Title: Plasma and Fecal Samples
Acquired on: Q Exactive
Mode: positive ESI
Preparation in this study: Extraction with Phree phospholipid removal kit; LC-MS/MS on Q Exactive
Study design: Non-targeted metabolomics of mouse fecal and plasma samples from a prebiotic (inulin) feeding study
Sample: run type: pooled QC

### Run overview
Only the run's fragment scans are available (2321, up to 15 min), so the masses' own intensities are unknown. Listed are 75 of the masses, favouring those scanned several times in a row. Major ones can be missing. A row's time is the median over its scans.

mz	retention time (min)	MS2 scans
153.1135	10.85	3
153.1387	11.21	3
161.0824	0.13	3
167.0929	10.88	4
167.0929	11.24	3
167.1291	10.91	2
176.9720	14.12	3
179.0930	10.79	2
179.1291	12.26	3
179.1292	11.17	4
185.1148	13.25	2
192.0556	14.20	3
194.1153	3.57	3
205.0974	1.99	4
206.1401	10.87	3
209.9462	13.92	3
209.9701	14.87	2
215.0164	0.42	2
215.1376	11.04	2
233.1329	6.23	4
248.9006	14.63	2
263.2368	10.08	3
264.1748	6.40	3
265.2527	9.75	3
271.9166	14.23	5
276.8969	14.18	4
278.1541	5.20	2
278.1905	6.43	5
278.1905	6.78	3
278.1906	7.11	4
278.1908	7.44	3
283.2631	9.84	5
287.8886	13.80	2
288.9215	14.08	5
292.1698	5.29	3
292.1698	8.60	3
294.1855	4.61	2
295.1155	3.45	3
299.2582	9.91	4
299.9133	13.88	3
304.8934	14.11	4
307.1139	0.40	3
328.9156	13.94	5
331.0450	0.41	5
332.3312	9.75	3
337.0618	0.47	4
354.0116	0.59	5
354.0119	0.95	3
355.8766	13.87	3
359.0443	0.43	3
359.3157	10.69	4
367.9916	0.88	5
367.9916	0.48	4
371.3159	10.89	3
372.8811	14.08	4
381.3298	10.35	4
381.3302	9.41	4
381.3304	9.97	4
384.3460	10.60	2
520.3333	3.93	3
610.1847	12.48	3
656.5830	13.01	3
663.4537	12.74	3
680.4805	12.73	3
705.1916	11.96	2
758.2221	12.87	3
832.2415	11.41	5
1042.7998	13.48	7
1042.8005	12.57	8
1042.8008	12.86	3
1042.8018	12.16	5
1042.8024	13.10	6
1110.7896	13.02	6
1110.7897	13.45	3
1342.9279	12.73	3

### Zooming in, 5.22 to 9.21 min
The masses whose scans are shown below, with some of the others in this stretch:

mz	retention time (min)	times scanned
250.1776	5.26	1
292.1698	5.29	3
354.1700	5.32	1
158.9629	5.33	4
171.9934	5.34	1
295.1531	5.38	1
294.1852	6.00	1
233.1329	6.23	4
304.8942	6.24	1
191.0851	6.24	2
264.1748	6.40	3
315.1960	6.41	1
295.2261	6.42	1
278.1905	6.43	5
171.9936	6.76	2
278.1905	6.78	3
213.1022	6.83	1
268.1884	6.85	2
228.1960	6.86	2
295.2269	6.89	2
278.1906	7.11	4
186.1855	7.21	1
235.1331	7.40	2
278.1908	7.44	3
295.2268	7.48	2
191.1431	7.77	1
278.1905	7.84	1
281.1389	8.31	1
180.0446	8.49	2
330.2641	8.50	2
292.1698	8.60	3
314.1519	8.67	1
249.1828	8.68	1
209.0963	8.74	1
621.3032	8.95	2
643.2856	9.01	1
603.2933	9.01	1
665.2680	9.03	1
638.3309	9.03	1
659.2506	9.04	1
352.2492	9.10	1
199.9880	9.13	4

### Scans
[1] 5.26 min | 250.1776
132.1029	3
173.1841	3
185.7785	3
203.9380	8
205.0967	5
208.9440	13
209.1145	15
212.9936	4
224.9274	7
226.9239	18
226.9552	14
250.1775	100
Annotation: Likely inorganic or metal-containing ion. Estimated probability 0.80.

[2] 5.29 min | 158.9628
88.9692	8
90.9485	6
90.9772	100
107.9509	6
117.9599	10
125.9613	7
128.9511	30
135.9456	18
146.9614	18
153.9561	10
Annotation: Likely salt cluster ion. Estimated probability 0.80.

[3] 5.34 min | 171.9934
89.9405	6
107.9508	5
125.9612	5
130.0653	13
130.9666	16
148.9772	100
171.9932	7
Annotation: Likely inorganic or metal-containing ion. Estimated probability 0.80.

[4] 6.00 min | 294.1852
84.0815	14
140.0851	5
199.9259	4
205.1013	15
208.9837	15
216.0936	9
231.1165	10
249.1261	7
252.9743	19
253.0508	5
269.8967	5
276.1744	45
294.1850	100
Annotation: [M+H]+ of C20H23NO; best candidate, uncertain: E-10-Hydroxyamitriptyline, CN(C)CCC=C1c2ccccc2CC(O)c2ccccc21. Estimated probability 0.52. Class: Dibenzocycloheptenes.
Peak formulas, by exact mass: 84.0815: C5H10N+; 205.1013: C16H13+; 216.0936: C17H12+•; 231.1165: C18H15+; 276.1744: C20H22N+; 294.1850: C20H24NO+ (precursor)
Ranked candidates for C20H23NO [M+H]+: E-10-Hydroxyamitriptyline, CN(C)CCC=C1c2ccccc2CC(O)c2ccccc21 0.52; CN(C)CCCC1(O)C=c2ccccc2=Cc2ccccc21 0.10; not listed 0.38

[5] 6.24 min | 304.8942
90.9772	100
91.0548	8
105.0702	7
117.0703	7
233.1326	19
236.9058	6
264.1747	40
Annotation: Small ions: 91.0548 C7H7+.

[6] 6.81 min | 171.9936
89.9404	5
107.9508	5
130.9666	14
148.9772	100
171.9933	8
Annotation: Likely inorganic or metal-containing ion. Estimated probability 0.80.

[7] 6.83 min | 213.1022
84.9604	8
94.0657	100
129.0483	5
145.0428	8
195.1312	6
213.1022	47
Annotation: 1,3-Diphenylurea, O=C(Nc1ccccc1)Nc1ccccc1; C13H12N2O, [M+H]+. No standard was run. Estimated probability 0.91. Class: Benzene and substituted derivatives. A better scan would help confirm this.
Peak formulas, by exact mass: 94.0657: C6H8N+; 213.1022: C13H13N2O+ (precursor)
Ranked candidates for C13H12N2O [M+H]+: 1,3-Diphenylurea, O=C(Nc1ccccc1)Nc1ccccc1 0.91; not listed 0.09

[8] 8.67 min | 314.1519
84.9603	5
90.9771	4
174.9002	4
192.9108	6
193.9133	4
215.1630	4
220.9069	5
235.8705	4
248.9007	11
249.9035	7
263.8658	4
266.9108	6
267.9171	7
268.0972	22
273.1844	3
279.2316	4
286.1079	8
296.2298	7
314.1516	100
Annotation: Ion formula C20H21NNaO+; adduct and structure open. Another ion of the same compound would help confirm this.

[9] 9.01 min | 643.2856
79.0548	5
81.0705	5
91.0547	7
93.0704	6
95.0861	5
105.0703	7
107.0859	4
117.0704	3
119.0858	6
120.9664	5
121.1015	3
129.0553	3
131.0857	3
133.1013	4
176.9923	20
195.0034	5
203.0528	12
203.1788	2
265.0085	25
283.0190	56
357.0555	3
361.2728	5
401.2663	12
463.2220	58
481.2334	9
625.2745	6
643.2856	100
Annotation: A weak lead: LPI 20:4, C29H49O12P, [M+Na]+. Estimated probability 0.50.
Peak formulas, by exact mass: 79.0548: C6H7+; 81.0705: C6H9+; 91.0547: C7H7+; 93.0704: C7H9+; 95.0861: C7H11+; 105.0703: C8H9+; 107.0859: C8H11+; 117.0704: C9H9+; 119.0858: C9H11+; 121.1015: C9H13+; 129.0553: C6H9O3+; 131.0857: C10H11+; 133.1013: C10H13+; 176.9923: C3H7NaO5P+; 195.0034: C3H9NaO6P+; 203.0528: C6H12NaO6+; 265.0085: C6H11NaO8P+; 283.0190: C6H13NaO9P+; 357.0555: C9H19NaO11P+; 361.2728: C21H38NaO3+; 463.2220: C23H37NaO6P+; 481.2334: C23H39NaO7P+; 625.2745: C29H47NaO11P+; 643.2856: C29H49NaO12P+ (precursor)

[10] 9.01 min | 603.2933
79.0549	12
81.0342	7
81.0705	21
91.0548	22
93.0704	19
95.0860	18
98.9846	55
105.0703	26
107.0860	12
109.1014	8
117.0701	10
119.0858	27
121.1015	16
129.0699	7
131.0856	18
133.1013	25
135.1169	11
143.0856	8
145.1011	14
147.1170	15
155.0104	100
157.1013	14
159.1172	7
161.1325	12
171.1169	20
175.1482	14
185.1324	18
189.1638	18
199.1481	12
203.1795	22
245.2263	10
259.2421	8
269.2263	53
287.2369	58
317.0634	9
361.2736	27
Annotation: Best ion formula, uncertain: C29H48O11P+. Estimated probability 0.69.
Peak formulas, by exact mass: 79.0549: C6H7+; 81.0342: C5H5O+; 81.0705: C6H9+; 91.0548: C7H7+; 93.0704: C7H9+; 95.0860: C7H11+; 98.9846: H4O4P+; 105.0703: C8H9+; 107.0860: C8H11+; 109.1014: C8H13+; 117.0701: C9H9+; 119.0858: C9H11+; 121.1015: C9H13+; 129.0699: C10H9+; 131.0856: C10H11+; 133.1013: C10H13+; 135.1169: C10H15+; 143.0856: C11H11+; 145.1011: C11H13+; 147.1170: C11H15+; 155.0104: C3H8O5P+; 157.1013: C12H13+; 159.1172: C12H15+; 161.1325: C12H17+; 171.1169: C13H15+; 175.1482: C13H19+; 185.1324: C14H17+; 189.1638: C14H21+; 199.1481: C15H19+; 203.1795: C15H23+; 245.2263: C18H29+; 259.2421: C19H31+; 269.2263: C20H29+; 287.2369: C20H31O+; 317.0634: C9H18O10P+; 361.2736: C23H37O3+

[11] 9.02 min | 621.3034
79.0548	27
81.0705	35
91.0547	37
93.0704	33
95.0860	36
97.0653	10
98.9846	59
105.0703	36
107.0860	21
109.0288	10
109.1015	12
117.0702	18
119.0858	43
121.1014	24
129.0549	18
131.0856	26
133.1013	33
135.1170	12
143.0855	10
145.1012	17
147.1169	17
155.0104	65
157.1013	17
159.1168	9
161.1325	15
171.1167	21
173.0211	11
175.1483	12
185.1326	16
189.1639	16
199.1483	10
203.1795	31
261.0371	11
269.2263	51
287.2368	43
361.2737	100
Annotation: Comes out with scan 9, and together they fit one molecule, C29H49O12P, as [M+Na]+ there and [M+H]+ here. A weak lead: LPI 20:4, C29H49O12P, [M+H]+. Estimated probability 0.64.
Peak formulas, by exact mass: 79.0548: C6H7+; 81.0705: C6H9+; 91.0547: C7H7+; 93.0704: C7H9+; 95.0860: C7H11+; 97.0653: C6H9O+; 98.9846: H4O4P+; 105.0703: C8H9+; 107.0860: C8H11+; 109.0288: C6H5O2+; 109.1015: C8H13+; 117.0702: C9H9+; 119.0858: C9H11+; 121.1014: C9H13+; 129.0549: C6H9O3+; 131.0856: C10H11+; 133.1013: C10H13+; 135.1170: C10H15+; 143.0855: C11H11+; 145.1012: C11H13+; 147.1169: C11H15+; 155.0104: C3H8O5P+; 157.1013: C12H13+; 159.1168: C12H15+; 161.1325: C12H17+; 171.1167: C13H15+; 173.0211: C3H10O6P+; 175.1483: C13H19+; 185.1326: C14H17+; 189.1639: C14H21+; 199.1483: C15H19+; 203.1795: C15H23+; 261.0371: C6H14O9P+; 269.2263: C20H29+; 287.2368: C20H31O+; 361.2737: C23H37O3+

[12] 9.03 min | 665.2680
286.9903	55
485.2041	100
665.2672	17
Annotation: Appears at about the same time as scan 9, and the two masses fit one molecule, C29H49O12P, as [M+Na]+ there and [M+2Na-H]+ here. From this scan alone: Neutral losses: C6H12O6 to 485.2041. Candidate ion formulas, none certain: C30H46KN2O12+ 0.17.

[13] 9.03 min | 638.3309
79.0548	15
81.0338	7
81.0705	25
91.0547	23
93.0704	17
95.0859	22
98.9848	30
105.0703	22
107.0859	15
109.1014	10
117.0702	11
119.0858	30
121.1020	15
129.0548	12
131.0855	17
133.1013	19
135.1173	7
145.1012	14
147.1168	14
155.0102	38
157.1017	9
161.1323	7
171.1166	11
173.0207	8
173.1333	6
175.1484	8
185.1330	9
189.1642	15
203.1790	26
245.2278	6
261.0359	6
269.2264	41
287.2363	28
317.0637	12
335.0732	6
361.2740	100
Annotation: Comes out with scan 9, and the two masses fit one molecule, C29H49O12P, as [M+Na]+ there and [M+NH4]+ here. A weak lead: LPI 20:4, C29H49O12P, [M+NH4]+. Estimated probability 0.57.
Peak formulas, by exact mass: 79.0548: C6H7+; 81.0338: C5H5O+; 81.0705: C6H9+; 91.0547: C7H7+; 93.0704: C7H9+; 95.0859: C7H11+; 98.9848: H4O4P+; 105.0703: C8H9+; 107.0859: C8H11+; 109.1014: C8H13+; 117.0702: C9H9+; 119.0858: C9H11+; 121.1020: C9H13+; 129.0548: C6H9O3+; 131.0855: C10H11+; 133.1013: C10H13+; 135.1173: C10H15+; 145.1012: C11H13+; 147.1168: C11H15+; 155.0102: C3H8O5P+; 157.1017: C12H13+; 161.1323: C12H17+; 171.1166: C13H15+; 173.0207: C3H10O6P+; 173.1333: C13H17+; 175.1484: C13H19+; 185.1330: C14H17+; 189.1642: C14H21+; 203.1790: C15H23+; 245.2278: C18H29+; 269.2264: C20H29+; 317.0637: C9H18O10P+; 361.2740: C23H37O3+

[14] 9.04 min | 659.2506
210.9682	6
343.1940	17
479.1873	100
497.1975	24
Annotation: Neutral losses: C6H10O5 to 497.1975, C6H12O6 to 479.1873.

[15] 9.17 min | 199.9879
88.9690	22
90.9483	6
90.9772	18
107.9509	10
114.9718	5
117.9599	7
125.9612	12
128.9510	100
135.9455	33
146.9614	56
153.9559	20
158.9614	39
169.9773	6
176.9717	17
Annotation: Likely inorganic or metal-containing ion. Estimated probability 0.80.

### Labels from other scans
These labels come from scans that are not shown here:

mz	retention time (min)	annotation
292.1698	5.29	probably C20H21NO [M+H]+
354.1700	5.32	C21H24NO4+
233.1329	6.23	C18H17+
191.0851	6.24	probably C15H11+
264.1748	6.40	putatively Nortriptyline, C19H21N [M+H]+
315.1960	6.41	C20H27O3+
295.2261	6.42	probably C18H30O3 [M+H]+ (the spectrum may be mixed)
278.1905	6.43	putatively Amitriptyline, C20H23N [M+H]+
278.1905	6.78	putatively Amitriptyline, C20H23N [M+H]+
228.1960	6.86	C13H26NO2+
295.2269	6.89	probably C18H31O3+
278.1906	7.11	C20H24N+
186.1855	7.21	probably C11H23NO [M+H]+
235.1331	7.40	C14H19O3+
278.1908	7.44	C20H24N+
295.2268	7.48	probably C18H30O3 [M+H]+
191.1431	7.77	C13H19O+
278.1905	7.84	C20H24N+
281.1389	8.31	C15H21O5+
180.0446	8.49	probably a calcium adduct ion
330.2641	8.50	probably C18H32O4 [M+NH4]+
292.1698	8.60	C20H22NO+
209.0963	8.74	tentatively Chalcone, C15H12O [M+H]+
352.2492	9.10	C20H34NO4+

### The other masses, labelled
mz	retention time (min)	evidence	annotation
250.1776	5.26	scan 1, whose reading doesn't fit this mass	not assigned
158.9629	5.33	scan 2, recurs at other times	probably a salt cluster ion (perhaps background, or a peak's tail)
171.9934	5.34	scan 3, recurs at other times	probably an inorganic or metal-containing ion (perhaps background, or a peak's tail)
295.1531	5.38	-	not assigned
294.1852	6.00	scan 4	tentatively E-10-Hydroxyamitriptyline, C20H23NO [M+H]+
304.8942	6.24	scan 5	not assigned
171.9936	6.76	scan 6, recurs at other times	probably an inorganic or metal-containing ion (perhaps background, or a peak's tail)
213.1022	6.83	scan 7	likely 1,3-Diphenylurea, C13H12N2O [M+H]+, usually a lab contaminant
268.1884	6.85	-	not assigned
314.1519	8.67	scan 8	probably C20H21NNaO+
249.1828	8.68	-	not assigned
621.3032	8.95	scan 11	tentatively LPI 20:4, C29H49O12P [M+H]+
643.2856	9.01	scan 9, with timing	probably [M+Na]+ of the molecule that gives 621.3032 (tentatively LPI 20:4)
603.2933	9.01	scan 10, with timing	probably [M+H-H2O]+ of the molecule that gives 621.3032 (tentatively LPI 20:4)
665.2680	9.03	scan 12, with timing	probably [M+2Na-H]+ of the molecule that gives 621.3032 (tentatively LPI 20:4)
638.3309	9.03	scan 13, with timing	probably [M+NH4]+ of the molecule that gives 621.3032 (tentatively LPI 20:4)
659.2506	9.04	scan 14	not assigned
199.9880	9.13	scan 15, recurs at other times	probably an inorganic or metal-containing ion (perhaps background, or a peak's tail)

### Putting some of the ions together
- At 8.95 min, 5 masses probably come from one molecule, tentatively LPI 20:4 (C29H49O12P): 621.3032 [M+H]+, 643.2856 [M+Na]+, 638.3309 [M+NH4]+, 603.2933 [M+H-H2O]+ and 665.2680 [M+2Na-H]+.